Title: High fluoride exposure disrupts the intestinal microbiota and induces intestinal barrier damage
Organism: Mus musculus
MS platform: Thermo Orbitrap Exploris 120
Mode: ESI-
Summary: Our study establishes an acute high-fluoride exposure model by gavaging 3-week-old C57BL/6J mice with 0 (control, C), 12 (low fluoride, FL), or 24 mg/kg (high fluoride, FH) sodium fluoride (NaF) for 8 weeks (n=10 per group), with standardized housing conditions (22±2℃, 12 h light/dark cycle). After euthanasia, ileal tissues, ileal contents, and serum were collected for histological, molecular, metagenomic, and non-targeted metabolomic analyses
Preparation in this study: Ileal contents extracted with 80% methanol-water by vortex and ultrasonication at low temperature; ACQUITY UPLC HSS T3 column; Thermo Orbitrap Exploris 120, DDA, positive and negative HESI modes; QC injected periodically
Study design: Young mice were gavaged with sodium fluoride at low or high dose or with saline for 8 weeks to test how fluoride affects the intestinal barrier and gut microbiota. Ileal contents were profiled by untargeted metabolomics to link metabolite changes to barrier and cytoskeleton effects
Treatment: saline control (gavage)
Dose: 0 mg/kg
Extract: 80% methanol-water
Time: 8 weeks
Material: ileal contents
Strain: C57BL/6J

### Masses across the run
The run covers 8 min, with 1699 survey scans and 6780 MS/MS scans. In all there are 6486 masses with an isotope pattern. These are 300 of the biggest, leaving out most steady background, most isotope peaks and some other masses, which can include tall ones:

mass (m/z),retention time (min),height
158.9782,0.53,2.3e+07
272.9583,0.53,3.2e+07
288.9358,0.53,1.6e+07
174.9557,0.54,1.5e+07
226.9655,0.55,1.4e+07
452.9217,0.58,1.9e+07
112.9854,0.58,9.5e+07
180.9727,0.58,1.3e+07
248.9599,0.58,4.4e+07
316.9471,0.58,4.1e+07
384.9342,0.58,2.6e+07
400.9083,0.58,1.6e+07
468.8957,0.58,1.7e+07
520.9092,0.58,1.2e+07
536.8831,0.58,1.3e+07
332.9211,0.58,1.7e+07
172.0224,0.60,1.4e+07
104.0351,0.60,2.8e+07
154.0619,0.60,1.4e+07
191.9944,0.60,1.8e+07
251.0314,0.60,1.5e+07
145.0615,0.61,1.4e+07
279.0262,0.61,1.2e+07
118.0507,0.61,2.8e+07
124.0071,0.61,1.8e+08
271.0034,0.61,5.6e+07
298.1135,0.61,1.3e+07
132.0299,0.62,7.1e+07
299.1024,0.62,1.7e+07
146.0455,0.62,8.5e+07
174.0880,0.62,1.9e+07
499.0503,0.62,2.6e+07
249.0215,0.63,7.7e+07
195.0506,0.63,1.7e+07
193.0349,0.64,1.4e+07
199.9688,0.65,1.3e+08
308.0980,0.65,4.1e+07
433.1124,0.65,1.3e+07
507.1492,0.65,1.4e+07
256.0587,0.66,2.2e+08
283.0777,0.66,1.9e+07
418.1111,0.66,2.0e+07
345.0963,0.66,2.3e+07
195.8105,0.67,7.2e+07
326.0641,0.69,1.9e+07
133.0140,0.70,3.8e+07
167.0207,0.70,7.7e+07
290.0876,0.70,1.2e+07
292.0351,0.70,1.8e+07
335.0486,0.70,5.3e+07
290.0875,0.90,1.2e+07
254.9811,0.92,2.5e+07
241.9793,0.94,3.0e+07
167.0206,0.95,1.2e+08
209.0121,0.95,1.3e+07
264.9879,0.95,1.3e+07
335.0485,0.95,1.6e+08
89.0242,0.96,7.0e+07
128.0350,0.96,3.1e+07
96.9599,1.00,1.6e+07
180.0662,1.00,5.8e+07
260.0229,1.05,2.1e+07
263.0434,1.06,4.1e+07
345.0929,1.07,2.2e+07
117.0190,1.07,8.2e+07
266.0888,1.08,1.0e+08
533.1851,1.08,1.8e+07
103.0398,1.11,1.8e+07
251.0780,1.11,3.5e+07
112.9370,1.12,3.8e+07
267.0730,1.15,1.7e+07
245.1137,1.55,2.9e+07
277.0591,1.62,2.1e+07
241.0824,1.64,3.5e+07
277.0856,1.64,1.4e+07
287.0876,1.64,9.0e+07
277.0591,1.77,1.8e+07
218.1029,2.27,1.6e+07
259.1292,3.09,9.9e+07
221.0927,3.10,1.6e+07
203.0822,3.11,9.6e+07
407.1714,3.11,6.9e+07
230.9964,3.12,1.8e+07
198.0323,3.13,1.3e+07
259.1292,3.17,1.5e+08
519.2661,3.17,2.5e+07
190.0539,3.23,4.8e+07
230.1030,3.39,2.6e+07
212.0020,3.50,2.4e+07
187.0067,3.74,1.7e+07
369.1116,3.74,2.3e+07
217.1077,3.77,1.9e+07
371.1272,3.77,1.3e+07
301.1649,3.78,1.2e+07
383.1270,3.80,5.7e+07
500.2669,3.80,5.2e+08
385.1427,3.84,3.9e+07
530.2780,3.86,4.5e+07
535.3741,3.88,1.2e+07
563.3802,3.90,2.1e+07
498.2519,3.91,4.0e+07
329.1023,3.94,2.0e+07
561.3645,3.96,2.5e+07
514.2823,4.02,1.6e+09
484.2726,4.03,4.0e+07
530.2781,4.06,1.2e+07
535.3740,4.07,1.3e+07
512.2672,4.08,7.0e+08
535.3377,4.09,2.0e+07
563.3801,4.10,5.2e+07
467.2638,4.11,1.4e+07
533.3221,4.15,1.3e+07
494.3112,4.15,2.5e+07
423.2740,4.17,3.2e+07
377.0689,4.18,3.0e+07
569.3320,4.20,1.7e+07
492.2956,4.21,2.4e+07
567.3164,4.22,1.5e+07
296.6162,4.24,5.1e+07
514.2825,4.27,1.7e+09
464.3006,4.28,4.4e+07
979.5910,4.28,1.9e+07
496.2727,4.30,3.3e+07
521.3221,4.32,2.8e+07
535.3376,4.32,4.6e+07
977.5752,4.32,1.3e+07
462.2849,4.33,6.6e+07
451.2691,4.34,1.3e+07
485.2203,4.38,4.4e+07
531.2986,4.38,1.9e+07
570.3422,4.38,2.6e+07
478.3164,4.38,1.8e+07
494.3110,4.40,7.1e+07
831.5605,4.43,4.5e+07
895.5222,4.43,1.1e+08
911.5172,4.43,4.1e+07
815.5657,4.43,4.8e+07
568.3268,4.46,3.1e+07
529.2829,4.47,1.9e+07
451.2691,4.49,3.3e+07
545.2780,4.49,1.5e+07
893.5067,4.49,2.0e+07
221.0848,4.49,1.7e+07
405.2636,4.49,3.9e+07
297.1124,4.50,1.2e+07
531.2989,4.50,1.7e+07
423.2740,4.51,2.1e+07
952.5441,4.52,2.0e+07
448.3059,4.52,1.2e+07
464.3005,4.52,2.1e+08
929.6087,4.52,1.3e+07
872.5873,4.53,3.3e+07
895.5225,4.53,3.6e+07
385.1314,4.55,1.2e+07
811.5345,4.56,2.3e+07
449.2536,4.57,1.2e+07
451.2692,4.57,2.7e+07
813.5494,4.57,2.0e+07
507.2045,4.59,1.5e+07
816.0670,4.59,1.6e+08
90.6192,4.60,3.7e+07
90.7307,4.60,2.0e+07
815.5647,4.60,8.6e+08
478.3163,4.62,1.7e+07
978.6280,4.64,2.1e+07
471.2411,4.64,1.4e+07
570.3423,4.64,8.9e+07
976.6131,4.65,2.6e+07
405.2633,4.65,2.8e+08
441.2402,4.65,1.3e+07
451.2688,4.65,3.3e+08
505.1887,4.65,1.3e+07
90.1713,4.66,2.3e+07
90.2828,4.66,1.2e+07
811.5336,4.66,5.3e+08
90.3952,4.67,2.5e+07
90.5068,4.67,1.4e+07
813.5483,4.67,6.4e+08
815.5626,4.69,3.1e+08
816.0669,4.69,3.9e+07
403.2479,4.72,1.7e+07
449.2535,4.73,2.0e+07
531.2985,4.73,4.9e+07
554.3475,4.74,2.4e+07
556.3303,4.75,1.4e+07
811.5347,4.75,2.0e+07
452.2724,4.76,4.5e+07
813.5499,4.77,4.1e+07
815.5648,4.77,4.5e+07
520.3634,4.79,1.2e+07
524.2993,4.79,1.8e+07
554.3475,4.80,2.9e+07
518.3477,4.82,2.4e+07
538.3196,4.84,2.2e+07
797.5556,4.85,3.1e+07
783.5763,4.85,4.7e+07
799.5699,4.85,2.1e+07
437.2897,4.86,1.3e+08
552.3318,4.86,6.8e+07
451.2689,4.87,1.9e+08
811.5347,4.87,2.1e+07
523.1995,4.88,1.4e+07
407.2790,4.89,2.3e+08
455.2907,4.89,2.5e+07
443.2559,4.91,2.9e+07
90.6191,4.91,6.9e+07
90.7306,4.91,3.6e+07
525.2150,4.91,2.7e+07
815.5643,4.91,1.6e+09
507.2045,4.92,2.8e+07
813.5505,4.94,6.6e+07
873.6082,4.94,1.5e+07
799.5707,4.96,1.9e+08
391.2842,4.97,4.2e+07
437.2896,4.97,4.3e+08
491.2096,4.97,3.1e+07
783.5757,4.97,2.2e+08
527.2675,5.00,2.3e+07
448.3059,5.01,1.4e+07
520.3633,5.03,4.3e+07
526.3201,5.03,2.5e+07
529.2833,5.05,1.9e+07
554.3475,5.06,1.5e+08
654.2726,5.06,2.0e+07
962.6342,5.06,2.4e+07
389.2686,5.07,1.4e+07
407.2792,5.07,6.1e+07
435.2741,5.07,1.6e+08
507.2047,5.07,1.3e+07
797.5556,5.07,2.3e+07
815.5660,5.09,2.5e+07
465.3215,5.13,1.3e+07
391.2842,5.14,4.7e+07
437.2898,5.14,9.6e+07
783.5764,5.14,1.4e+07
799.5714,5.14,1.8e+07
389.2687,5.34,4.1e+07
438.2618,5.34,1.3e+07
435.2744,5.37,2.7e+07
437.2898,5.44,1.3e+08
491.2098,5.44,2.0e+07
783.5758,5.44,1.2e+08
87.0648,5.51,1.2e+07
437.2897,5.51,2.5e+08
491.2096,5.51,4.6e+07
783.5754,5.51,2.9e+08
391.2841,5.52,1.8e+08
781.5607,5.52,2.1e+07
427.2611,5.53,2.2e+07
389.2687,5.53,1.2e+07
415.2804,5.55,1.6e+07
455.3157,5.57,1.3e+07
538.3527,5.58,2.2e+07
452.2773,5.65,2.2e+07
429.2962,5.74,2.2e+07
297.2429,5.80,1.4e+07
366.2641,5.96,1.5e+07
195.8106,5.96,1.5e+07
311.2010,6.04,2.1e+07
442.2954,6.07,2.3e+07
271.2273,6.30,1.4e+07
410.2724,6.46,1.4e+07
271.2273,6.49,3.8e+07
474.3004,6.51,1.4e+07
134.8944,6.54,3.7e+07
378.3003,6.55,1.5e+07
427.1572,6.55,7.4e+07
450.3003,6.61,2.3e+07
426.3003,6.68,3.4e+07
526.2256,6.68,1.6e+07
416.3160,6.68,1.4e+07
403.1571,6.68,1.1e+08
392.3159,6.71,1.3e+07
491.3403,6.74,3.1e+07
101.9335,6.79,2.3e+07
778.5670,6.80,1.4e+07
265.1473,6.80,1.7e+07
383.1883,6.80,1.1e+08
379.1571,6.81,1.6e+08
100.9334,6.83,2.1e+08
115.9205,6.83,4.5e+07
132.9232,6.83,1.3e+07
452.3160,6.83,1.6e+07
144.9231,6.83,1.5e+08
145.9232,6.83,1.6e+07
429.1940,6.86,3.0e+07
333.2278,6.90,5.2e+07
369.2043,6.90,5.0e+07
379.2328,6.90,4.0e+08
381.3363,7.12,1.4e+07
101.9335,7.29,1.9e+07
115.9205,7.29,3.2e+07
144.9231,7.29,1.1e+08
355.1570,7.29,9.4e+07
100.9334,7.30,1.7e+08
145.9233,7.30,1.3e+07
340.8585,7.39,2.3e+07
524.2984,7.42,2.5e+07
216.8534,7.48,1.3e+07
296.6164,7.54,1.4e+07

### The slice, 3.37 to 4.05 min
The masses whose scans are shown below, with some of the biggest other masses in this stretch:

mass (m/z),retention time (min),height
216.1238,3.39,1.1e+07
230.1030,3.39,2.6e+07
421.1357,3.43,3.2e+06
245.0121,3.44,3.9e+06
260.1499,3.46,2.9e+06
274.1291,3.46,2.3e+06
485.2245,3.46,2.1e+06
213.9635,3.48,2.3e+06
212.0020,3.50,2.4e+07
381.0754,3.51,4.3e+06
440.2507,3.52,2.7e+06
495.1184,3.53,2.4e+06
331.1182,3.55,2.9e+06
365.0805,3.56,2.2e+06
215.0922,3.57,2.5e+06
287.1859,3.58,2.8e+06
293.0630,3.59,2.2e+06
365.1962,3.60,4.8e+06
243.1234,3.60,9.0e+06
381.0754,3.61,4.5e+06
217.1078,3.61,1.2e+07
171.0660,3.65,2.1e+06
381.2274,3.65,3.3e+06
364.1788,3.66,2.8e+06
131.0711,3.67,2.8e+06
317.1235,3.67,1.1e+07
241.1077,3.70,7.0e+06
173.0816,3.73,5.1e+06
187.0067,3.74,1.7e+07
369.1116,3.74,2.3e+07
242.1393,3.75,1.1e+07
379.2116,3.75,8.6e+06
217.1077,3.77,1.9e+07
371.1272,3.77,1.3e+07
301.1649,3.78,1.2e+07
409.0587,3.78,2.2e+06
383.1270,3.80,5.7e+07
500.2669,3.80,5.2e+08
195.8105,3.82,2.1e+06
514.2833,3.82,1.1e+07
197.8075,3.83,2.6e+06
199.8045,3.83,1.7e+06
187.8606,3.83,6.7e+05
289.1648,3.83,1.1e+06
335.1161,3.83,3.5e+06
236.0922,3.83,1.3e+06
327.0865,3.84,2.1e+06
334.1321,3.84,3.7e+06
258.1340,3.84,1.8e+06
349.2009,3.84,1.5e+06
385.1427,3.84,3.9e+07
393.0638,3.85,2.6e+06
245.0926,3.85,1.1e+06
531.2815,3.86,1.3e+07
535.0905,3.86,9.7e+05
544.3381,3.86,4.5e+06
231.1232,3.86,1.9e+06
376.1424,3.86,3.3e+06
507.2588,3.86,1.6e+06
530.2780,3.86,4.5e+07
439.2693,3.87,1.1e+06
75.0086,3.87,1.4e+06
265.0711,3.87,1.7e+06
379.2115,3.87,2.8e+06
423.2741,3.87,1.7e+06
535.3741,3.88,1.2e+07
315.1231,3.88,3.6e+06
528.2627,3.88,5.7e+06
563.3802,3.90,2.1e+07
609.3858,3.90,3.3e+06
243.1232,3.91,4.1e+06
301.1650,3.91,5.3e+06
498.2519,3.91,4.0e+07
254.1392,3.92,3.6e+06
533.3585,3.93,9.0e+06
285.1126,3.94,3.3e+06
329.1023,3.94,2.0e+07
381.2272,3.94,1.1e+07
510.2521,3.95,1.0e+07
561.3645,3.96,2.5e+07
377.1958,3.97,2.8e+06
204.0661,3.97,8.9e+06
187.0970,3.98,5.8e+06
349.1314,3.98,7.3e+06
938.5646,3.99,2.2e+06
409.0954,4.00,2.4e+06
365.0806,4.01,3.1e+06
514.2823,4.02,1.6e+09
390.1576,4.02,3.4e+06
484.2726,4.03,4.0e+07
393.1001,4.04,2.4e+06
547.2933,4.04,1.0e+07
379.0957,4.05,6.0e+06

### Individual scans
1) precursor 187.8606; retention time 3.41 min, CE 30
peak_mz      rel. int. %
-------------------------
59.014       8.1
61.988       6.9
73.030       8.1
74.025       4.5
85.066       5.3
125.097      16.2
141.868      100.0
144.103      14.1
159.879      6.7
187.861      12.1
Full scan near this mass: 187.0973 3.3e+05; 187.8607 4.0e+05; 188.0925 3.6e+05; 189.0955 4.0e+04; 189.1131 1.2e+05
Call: Reads as inorganic or metal-containing ion. The spectrum may be mixed.

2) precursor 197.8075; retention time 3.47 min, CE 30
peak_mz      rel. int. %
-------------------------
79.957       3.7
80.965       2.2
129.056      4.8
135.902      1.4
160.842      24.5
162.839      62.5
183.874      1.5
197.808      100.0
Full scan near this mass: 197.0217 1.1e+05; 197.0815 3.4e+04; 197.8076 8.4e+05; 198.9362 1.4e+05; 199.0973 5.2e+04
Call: Reads as inorganic or metal-containing ion. A better scan would help confirm this.

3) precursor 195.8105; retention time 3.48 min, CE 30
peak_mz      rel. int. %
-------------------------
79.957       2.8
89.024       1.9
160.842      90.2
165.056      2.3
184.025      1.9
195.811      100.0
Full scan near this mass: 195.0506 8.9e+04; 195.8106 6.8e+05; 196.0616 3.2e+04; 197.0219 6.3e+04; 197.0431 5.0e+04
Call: Reads as inorganic or metal-containing ion.

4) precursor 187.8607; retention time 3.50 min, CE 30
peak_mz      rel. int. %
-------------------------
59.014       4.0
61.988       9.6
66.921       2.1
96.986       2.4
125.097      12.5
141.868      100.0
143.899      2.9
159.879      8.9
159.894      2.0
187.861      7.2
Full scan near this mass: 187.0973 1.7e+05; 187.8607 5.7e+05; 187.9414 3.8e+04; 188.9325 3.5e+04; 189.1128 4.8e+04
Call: Reads as inorganic or metal-containing ion.

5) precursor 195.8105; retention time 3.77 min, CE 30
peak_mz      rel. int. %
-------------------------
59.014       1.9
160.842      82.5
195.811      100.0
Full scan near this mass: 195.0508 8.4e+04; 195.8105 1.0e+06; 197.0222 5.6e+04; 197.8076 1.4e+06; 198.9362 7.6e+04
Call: Reads as inorganic or metal-containing ion.

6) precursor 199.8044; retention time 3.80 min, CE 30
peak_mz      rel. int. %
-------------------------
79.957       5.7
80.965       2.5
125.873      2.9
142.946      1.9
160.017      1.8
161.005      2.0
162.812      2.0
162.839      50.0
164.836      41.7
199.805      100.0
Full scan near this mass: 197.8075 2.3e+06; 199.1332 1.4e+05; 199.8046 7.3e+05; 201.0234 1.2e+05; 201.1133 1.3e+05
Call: Reads as inorganic or metal-containing ion.

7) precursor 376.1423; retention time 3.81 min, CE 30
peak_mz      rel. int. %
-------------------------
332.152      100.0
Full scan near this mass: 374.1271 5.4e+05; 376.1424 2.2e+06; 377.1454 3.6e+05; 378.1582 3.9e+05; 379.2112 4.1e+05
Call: Best ion formula, uncertain: C16H26NO7S-. A better scan would help confirm this.
Peak formulas, by exact mass:
m/z 332.152 C15H26NO5S- (CO2 lost)

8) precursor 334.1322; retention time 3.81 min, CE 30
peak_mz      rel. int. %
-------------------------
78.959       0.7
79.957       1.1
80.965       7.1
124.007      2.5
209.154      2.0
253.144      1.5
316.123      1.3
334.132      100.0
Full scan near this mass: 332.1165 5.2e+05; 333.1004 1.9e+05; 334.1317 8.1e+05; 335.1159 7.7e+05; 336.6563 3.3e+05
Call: C14H24NO6S-; most likely C14H25NO6S as [M-H]-. No structure assigned.
Peak formulas, by exact mass:
m/z 80.965 HO3S-
m/z 124.007 C2H6NO3S-
m/z 209.154 C13H21O2-
m/z 253.144 C14H21O4- (H3NO2S lost)
m/z 316.123 C14H22NO5S- (H2O lost)
m/z 334.132 C14H24NO6S- (precursor)

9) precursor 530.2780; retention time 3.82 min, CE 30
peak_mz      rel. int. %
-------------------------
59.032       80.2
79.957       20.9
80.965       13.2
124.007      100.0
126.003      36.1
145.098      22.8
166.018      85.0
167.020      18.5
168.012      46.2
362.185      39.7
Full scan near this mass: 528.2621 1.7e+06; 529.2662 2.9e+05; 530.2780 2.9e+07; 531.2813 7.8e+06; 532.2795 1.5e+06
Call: Best ion formula, uncertain: C26H44NO8S-.
Peak formulas, by exact mass:
m/z 80.965 HO3S-
m/z 124.007 C2H6NO3S-
m/z 166.018 C4H8NO4S-
m/z 168.012 C7H6NO2S-

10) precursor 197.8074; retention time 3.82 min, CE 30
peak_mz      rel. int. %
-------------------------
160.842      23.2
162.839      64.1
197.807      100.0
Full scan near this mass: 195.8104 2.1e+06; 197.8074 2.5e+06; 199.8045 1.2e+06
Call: Reads as inorganic or metal-containing ion. A better scan would help confirm this.

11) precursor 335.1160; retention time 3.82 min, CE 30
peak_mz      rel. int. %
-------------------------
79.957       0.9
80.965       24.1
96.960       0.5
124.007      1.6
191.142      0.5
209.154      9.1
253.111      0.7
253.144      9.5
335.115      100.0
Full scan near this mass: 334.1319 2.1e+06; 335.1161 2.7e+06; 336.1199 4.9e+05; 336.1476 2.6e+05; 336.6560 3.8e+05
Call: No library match. Ranked ion formulas (unconfirmed): C14H23O7S-, score 0.78. The first would be C14H24O7S as [M-H]-. If C14H23O7S-: peaks explained: 253.144 C14H21O4-, 209.154 C13H21O2-, 80.965 HO3S-.

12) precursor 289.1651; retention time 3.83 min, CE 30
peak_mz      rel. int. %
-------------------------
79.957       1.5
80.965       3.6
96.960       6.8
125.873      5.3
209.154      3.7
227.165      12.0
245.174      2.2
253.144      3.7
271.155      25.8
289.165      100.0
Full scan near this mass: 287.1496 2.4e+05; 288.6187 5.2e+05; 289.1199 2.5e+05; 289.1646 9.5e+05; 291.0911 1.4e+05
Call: C14H25O6-; most likely C14H26O6 as [M-H]-. No structure assigned. Class: Fatty Acyls.
Peak formulas, by exact mass:
m/z 209.154 C13H21O2- (CH4O4 lost)
m/z 227.165 C13H23O3- (CH2O3 lost)
m/z 253.144 C14H21O4- (2 H2O lost)
m/z 271.155 C14H23O5- (H2O lost)
m/z 289.165 C14H25O6- (precursor)

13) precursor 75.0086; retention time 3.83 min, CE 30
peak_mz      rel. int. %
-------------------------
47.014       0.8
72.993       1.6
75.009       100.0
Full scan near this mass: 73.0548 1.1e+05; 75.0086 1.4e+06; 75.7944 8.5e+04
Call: Ion formula C2H3O3-; adduct and structure open. A better scan would help confirm this.

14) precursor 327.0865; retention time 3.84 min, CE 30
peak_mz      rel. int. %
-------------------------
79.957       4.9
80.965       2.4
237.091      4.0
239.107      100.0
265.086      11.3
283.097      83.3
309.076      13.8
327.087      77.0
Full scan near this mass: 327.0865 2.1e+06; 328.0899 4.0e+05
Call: C18H15O6-; most likely C18H16O6 as [M-H]-. No structure assigned.
Peak formulas, by exact mass:
m/z 239.107 C16H15O2- (C2O4 lost)
m/z 265.086 C17H13O3- (CH2O3 lost)
m/z 283.097 C17H15O4- (CO2 lost)
m/z 309.076 C18H13O5- (H2O lost)
m/z 327.087 C18H15O6- (precursor)
Structure candidates for C18H16O6 [M-H]-, most likely first:
0.28 2,4-bis(4-hydroxyphenyl)cyclobutane-1,3-dicarboxylic acid, O=C(O)C1C(c2ccc(O)cc2)C(C(=O)O)C1c1ccc(O)cc1
0.08 O=C(O)C1C(C(=O)O)C(c2ccc(O)cc2)C1c1ccc(O)cc1
0.06 2,4-bis(3-hydroxyphenyl)cyclobutane-1,3-dicarboxylic acid, O=C(O)C1C(c2cccc(O)c2)C(C(=O)O)C1c1cccc(O)c1
0.04 2,4-bis(2-hydroxyphenyl)cyclobutane-1,3-dicarboxylic acid, O=C(O)C1C(c2ccccc2O)C(C(=O)O)C1c1ccccc1O
0.54 something else

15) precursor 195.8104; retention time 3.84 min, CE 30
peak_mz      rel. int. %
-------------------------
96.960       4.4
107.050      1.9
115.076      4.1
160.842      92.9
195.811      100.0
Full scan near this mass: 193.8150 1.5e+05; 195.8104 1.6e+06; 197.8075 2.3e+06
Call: Reads as inorganic or metal-containing ion. A better scan would help confirm this.

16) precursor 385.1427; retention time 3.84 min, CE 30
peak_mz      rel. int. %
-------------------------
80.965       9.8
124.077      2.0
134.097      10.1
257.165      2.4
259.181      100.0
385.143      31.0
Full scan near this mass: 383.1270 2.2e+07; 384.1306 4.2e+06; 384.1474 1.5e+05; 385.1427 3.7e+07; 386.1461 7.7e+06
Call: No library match. Ranked ion formulas (unconfirmed): C17H25N2O6S-, score 0.64. The first would be C17H26N2O6S as [M-H]-. If C17H25N2O6S-: assigned product ions: 259.181 C16H23N2O-, 134.097 C9H12N-, 80.965 HO3S-.

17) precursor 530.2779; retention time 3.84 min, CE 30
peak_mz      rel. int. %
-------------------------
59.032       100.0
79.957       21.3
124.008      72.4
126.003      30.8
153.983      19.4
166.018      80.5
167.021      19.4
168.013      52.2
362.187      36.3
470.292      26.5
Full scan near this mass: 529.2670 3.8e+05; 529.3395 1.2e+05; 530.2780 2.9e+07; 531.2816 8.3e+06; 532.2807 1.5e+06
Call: Best ion formula, uncertain: C26H44NO8S-.

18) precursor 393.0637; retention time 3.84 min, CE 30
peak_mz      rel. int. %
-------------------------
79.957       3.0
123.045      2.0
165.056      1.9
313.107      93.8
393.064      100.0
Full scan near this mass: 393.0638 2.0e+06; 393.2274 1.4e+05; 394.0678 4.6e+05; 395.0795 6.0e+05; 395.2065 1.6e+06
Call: C18H17O8S-; most likely C18H18O8S as [M-H]-. No structure assigned.
Peak formulas, by exact mass:
m/z 313.107 C18H17O5- (SO3 lost)
m/z 393.064 C18H17O8S- (precursor)

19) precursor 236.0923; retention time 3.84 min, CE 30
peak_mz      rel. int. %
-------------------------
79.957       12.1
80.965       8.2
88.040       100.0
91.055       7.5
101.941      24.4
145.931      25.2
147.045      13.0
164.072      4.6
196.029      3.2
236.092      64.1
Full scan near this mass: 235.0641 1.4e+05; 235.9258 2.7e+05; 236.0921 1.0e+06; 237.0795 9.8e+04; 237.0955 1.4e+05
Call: [M-H]- of C12H15NO4; best candidate, uncertain: 1-carboxyethylphenylalanine, CC(NC(Cc1ccccc1)C(=O)O)C(=O)O. Class: Carboxylic acids and derivatives. A better scan would help confirm this.
Peak formulas, by exact mass:
m/z 88.040 C3H6NO2-
m/z 91.055 C7H7-
m/z 147.045 C9H7O2- (C3H7NO2 lost)
m/z 164.072 C9H10NO2- (C3H4O2 lost)
m/z 236.092 C12H14NO4- (precursor)
Structure candidates for C12H15NO4 [M-H]-, most likely first:
0.66 1-carboxyethylphenylalanine, CC(NC(Cc1ccccc1)C(=O)O)C(=O)O
0.09 N-lactoyl-phenylalanine, CC(O)C(=O)NC(Cc1ccccc1)C(=O)O
0.25 something else

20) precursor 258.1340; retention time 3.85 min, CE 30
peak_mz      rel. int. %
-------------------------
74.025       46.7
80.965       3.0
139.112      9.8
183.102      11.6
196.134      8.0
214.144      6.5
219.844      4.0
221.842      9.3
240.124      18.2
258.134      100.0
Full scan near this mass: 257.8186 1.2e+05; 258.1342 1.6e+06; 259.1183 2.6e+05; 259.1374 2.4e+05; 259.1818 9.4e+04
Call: Ion formula C12H20NO5-; adduct and structure open. Class: Carboxylic acids and derivatives.
Peak formulas, by exact mass:
m/z 74.025 C2H4NO2-
m/z 139.112 C9H15O-
m/z 183.102 C10H15O3- (C2H5NO2 lost)
m/z 196.134 C11H18NO2- (CH2O3 lost)
m/z 214.144 C11H20NO3- (CO2 lost)
m/z 240.124 C12H18NO4- (H2O lost)
m/z 258.134 C12H20NO5- (precursor)

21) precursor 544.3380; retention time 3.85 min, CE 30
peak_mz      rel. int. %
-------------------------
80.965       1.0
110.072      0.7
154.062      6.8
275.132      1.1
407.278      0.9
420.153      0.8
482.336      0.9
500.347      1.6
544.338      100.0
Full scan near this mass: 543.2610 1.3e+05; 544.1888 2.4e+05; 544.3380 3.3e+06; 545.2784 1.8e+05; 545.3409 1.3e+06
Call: Likely His-CA, CC(CCC(=O)NC(Cc1cnc[nH]1)C(=O)O)C1CCC2C3C(O)CC4CC(O)CCC4(C)C3CC(O)C12C or a close isomer (C30H47N3O6, [M-H]-). Class: Steroids and steroid derivatives.
Peak formulas, by exact mass:
m/z 110.072 C5H8N3-
m/z 154.062 C6H8N3O2-
m/z 407.278 C22H37N3O4-•
m/z 544.338 C30H46N3O6- (precursor)
Structure candidates for C30H47N3O6 [M-H]-, most likely first:
0.10 His-CA, CC(CCC(=O)NC(Cc1cnc[nH]1)C(=O)O)C1CCC2C3C(O)CC4CC(O)CCC4(C)C3CC(O)C12C
0.03 CC(CCC(=O)c1ncc(CC(N)C(=O)O)[nH]1)C1CCC2C3C(O)CC4CC(O)CCC4(C)C3CC(O)C12C
0.87 something else

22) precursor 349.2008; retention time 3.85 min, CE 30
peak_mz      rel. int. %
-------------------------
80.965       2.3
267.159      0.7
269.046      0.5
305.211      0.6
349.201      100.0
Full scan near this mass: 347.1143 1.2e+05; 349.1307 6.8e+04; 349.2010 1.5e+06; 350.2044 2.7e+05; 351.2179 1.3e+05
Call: Best ion formula, uncertain: C20H29O5-. This ion alone may not settle the call.

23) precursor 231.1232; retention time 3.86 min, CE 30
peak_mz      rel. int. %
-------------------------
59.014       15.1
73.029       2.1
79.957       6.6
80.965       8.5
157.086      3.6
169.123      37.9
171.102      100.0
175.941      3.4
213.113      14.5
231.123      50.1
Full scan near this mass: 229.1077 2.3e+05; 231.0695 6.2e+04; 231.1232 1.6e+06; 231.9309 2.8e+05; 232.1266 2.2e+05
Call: Ion formula C11H19O5-; adduct and structure open. Class: Hydroxy acids and derivatives.
Peak formulas, by exact mass:
m/z 59.014 C2H3O2-
m/z 169.123 C10H17O2- (CH2O3 lost)
m/z 171.102 C9H15O3- (C2H4O2 lost)
m/z 213.113 C11H17O4- (H2O lost)
m/z 231.123 C11H19O5- (precursor)

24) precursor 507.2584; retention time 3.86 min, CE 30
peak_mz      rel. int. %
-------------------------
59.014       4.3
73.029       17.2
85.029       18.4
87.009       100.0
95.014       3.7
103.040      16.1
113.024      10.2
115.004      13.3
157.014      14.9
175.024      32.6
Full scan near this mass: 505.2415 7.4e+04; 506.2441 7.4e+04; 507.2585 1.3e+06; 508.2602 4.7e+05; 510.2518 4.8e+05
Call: C27H39O9-; most likely C27H40O9 as [M-H]-. No structure assigned. A better scan would help confirm this.
Peak formulas, by exact mass:
m/z 59.014 C2H3O2-
m/z 73.029 C3H5O2-
m/z 85.029 C4H5O2-
m/z 87.009 C3H3O3-
m/z 103.040 C4H7O3-
m/z 113.024 C5H5O3-
m/z 115.004 C4H3O4-
m/z 157.014 C6H5O5-
m/z 175.024 C6H7O6-

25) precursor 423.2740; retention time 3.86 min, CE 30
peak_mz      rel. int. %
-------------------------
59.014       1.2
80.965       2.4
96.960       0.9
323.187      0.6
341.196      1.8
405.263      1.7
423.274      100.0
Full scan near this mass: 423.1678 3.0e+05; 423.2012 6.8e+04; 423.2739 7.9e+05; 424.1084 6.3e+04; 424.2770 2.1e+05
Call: Best ion formula, uncertain: C24H39O6-.
Peak formulas, by exact mass:
m/z 59.014 C2H3O2-
m/z 341.196 C18H29O6- (C6H10 lost)
m/z 405.263 C24H37O5- (H2O lost)
m/z 423.274 C24H39O6- (precursor)

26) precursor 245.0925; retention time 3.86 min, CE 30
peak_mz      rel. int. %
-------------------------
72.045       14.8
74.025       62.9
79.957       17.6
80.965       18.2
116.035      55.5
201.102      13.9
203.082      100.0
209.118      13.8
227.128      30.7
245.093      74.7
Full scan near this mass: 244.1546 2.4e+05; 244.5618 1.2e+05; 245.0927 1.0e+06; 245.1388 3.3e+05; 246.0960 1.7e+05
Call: N-Acetyltryptophan, CC(=O)NC(Cc1c[nH]c2ccccc12)C(=O)O; C13H14N2O3, [M-H]-. No standard was run. Class: Carboxylic acids and derivatives.
Peak formulas, by exact mass:
m/z 72.045 C3H6NO-
m/z 74.025 C2H4NO2- glycinate
m/z 116.035 C4H6NO3- (piece *C(NC(C)=O)C(=O)O)
m/z 201.102 C12H13N2O- (CO2 lost)
m/z 203.082 C11H11N2O2- (C2H2O lost)
m/z 245.093 C13H13N2O3- (precursor)
Structure candidates for C13H14N2O3 [M-H]-, most likely first:
0.93 N-Acetyltryptophan, CC(=O)NC(Cc1c[nH]c2ccccc12)C(=O)O
0.07 something else

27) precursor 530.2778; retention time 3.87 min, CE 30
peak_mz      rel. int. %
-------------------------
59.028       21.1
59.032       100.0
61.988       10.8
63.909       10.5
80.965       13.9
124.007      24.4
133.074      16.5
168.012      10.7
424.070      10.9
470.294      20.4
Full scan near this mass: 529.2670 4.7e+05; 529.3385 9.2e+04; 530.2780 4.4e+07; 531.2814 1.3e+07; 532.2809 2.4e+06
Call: Best ion formula, uncertain: C26H44NO8S-. A better scan would help confirm this. Some main peaks are unassigned, so the spectrum may be mixed.

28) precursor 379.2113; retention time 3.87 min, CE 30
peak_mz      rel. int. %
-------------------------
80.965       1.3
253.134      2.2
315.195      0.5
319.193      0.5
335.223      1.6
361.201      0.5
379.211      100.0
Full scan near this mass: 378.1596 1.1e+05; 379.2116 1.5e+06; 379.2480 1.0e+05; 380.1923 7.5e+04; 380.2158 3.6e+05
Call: Best ion formula, uncertain: C21H31O6-. A better scan would help confirm this.

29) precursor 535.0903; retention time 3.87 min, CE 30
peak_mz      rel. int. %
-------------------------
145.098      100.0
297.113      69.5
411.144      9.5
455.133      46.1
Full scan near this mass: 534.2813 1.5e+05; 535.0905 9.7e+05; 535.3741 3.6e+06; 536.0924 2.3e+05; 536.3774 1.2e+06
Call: Best ion formula, uncertain: C24H23O12S-. This ion alone may not settle the call. The spectrum may be mixed.
Peak formulas, by exact mass:
m/z 297.113 C18H17O4-
m/z 411.144 C23H23O7-
m/z 455.133 C24H23O9- (SO3 lost)

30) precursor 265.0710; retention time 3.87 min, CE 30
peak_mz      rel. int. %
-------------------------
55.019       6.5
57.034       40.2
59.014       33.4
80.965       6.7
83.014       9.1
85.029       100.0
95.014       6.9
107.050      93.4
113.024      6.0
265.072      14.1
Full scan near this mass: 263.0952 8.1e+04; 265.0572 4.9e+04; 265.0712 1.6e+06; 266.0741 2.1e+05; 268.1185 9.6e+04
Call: Ion formula C13H13O6-; adduct and structure open.
Peak formulas, by exact mass:
m/z 55.019 C3H3O-
m/z 57.034 C3H5O-
m/z 59.014 C2H3O2-
m/z 83.014 C4H3O2-
m/z 85.029 C4H5O2-
m/z 95.014 C5H3O2-
m/z 107.050 C7H7O-
m/z 113.024 C5H5O3-
m/z 265.072 C13H13O6- (precursor)

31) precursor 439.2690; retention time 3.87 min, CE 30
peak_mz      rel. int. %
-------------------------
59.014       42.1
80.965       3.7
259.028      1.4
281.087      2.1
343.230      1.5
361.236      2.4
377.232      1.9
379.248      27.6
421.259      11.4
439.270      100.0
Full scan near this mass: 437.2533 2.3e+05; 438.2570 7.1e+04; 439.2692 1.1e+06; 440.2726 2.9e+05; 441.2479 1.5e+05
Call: Ion formula C24H39O7-; adduct and structure open.
Peak formulas, by exact mass:
m/z 59.014 C2H3O2-
m/z 377.232 C22H33O5- (C2H6O2 lost)
m/z 379.248 C22H35O5- (C2H4O2 lost)
m/z 421.259 C24H37O6- (H2O lost)
m/z 439.270 C24H39O7- (precursor)

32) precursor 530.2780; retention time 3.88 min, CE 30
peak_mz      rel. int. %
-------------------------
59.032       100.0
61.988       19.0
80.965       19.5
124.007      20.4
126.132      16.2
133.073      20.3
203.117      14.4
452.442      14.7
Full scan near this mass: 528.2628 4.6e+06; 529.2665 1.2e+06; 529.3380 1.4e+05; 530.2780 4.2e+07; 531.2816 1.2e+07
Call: Best ion formula, uncertain: C26H44NO8S-. A better scan would help confirm this. Some main peaks are unassigned, so the spectrum may be mixed.

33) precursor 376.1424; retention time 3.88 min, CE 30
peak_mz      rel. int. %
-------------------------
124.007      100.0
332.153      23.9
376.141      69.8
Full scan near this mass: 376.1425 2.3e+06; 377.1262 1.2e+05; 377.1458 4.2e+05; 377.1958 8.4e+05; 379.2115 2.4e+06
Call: Best ion formula, uncertain: C16H26NO7S-.
Peak formulas, by exact mass:
m/z 124.007 C2H6NO3S-
m/z 332.153 C15H26NO5S- (CO2 lost)
m/z 376.141 C16H26NO7S- (precursor)

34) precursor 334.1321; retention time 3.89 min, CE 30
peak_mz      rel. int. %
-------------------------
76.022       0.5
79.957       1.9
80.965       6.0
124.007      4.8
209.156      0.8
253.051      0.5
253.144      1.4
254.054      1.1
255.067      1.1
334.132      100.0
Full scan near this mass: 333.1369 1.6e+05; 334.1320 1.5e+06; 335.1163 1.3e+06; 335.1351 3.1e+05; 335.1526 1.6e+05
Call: C14H24NO6S-; most likely C14H25NO6S as [M-H]-. No structure assigned.
Peak formulas, by exact mass:
m/z 76.022 C2H6NS-
m/z 80.965 HO3S-
m/z 124.007 C2H6NO3S-
m/z 253.144 C14H21O4- (H3NO2S lost)
m/z 334.132 C14H24NO6S- (precursor)

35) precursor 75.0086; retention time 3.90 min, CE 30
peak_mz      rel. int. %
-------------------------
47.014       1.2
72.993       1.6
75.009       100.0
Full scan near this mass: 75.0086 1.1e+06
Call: Ion formula C2H3O3-; adduct and structure open. A better scan would help confirm this.

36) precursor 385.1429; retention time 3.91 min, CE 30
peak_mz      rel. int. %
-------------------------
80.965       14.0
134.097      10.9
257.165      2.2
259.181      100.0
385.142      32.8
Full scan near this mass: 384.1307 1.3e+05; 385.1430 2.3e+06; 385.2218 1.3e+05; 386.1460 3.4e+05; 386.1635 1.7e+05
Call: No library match. Ranked ion formulas (unconfirmed): C17H25N2O6S-, score 0.64. The first would be C17H26N2O6S as [M-H]-. If C17H25N2O6S-: fragments: 259.181 C16H23N2O-, 134.097 C9H12N-, 80.965 HO3S-.

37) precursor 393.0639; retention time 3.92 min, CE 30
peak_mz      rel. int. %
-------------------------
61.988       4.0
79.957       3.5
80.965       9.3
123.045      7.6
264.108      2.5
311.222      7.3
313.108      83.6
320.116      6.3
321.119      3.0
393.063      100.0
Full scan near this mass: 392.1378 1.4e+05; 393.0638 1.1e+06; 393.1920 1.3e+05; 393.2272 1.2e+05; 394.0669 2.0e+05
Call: C18H17O8S-; most likely C18H18O8S as [M-H]-. No structure assigned.
Peak formulas, by exact mass:
m/z 80.965 HO3S-
m/z 123.045 C7H7O2-
m/z 313.108 C18H17O5- (SO3 lost)
m/z 393.063 C18H17O8S- (precursor)

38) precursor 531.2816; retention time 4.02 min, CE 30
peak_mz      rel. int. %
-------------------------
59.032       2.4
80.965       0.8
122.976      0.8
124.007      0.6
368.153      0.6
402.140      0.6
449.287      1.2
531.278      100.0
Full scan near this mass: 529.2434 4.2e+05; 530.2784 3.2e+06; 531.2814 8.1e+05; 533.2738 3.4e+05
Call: Best ion formula, uncertain: C26H43O11-. This ion alone may not settle the call.

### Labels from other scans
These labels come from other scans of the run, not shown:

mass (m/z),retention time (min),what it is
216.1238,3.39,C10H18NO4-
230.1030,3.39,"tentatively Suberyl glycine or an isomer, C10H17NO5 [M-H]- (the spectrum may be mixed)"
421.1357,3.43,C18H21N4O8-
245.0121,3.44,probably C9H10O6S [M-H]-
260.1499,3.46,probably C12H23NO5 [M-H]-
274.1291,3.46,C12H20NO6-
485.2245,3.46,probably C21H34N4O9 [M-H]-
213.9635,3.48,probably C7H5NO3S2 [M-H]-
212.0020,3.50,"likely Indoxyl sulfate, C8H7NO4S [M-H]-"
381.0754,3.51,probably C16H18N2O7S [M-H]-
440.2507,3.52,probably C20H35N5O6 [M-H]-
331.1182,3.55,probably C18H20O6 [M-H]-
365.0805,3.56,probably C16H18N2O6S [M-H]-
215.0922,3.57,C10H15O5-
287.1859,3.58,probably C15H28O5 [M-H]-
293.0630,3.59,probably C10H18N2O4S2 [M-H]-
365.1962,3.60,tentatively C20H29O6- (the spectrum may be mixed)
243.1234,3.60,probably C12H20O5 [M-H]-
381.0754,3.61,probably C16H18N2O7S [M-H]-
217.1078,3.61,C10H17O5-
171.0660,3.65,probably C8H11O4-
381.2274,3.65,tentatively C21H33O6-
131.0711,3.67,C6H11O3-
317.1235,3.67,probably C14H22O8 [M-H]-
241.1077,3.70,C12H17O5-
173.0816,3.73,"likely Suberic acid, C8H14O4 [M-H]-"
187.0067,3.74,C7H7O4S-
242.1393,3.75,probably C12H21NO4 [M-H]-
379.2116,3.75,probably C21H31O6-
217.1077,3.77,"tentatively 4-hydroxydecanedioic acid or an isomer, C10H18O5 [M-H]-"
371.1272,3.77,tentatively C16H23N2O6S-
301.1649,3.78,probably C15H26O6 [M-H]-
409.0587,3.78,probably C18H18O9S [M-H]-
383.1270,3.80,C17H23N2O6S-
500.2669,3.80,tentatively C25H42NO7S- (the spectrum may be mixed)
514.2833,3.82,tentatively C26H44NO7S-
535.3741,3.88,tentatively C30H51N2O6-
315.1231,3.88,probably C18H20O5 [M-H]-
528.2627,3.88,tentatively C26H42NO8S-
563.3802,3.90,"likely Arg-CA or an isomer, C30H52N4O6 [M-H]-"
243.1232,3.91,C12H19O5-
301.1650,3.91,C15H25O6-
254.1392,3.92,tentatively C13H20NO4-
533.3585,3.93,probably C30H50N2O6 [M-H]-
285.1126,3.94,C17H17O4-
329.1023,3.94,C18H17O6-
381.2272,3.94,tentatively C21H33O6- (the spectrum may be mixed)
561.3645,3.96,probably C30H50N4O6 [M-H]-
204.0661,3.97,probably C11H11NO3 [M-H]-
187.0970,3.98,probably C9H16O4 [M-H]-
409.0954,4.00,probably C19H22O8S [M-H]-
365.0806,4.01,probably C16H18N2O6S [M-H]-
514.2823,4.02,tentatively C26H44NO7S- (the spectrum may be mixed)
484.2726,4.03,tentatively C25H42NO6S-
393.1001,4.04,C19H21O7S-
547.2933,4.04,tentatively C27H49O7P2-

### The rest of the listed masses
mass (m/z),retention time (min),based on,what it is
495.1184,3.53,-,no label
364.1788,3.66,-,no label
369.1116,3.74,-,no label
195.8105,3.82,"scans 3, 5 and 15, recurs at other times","probably an inorganic or metal-containing ion (perhaps background, or a peak's tail)"
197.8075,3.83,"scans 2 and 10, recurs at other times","probably an inorganic or metal-containing ion (perhaps background, or a peak's tail)"
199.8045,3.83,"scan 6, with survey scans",probably an isotope peak of 197.8075
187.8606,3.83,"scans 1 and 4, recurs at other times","probably an inorganic or metal-containing ion (perhaps background, or a peak's tail)"
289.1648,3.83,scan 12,probably C14H26O6 [M-H]-
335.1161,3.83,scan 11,no label
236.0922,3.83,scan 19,"tentatively 1-carboxyethylphenylalanine, C12H15NO4 [M-H]-"
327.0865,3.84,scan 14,probably C18H16O6 [M-H]-
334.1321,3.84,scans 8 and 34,probably C14H25NO6S [M-H]-
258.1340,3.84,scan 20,C12H20NO5-
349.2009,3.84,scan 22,tentatively C20H29O5-
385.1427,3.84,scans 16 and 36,no label
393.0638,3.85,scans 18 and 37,probably C18H18O8S [M-H]-
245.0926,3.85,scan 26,"N-Acetyltryptophan, C13H14N2O3 [M-H]-"
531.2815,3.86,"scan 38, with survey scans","probably an isotope peak of 530.2780, and not the ion that its scan alone suggests"
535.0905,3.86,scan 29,tentatively C24H23O12S- (the spectrum may be mixed)
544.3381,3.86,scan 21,"likely His-CA or an isomer, C30H47N3O6 [M-H]-"
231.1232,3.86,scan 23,C11H19O5-
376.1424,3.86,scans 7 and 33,tentatively C16H26NO7S-
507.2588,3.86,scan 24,probably C27H40O9 [M-H]-
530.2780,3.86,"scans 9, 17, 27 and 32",tentatively C26H44NO8S-
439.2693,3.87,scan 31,C24H39O7-
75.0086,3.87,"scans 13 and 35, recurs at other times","probably C2H3O3- (perhaps background, or a peak's tail)"
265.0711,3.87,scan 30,C13H13O6-
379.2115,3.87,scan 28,tentatively C21H31O6-
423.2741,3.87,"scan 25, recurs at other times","tentatively C24H39O6- (perhaps background, or a peak's tail)"
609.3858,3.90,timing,probably [M+HCOO]- of the molecule that gives 563.3802 (likely Arg-CA or an isomer)
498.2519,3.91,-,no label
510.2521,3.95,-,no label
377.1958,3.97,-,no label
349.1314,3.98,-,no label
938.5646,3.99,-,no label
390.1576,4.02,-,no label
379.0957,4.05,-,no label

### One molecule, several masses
- At 3.90 min, 2 masses probably come from one molecule, likely Arg-CA or an isomer (C30H52N4O6): 563.3802 [M-H]- and 609.3858 [M+HCOO]-.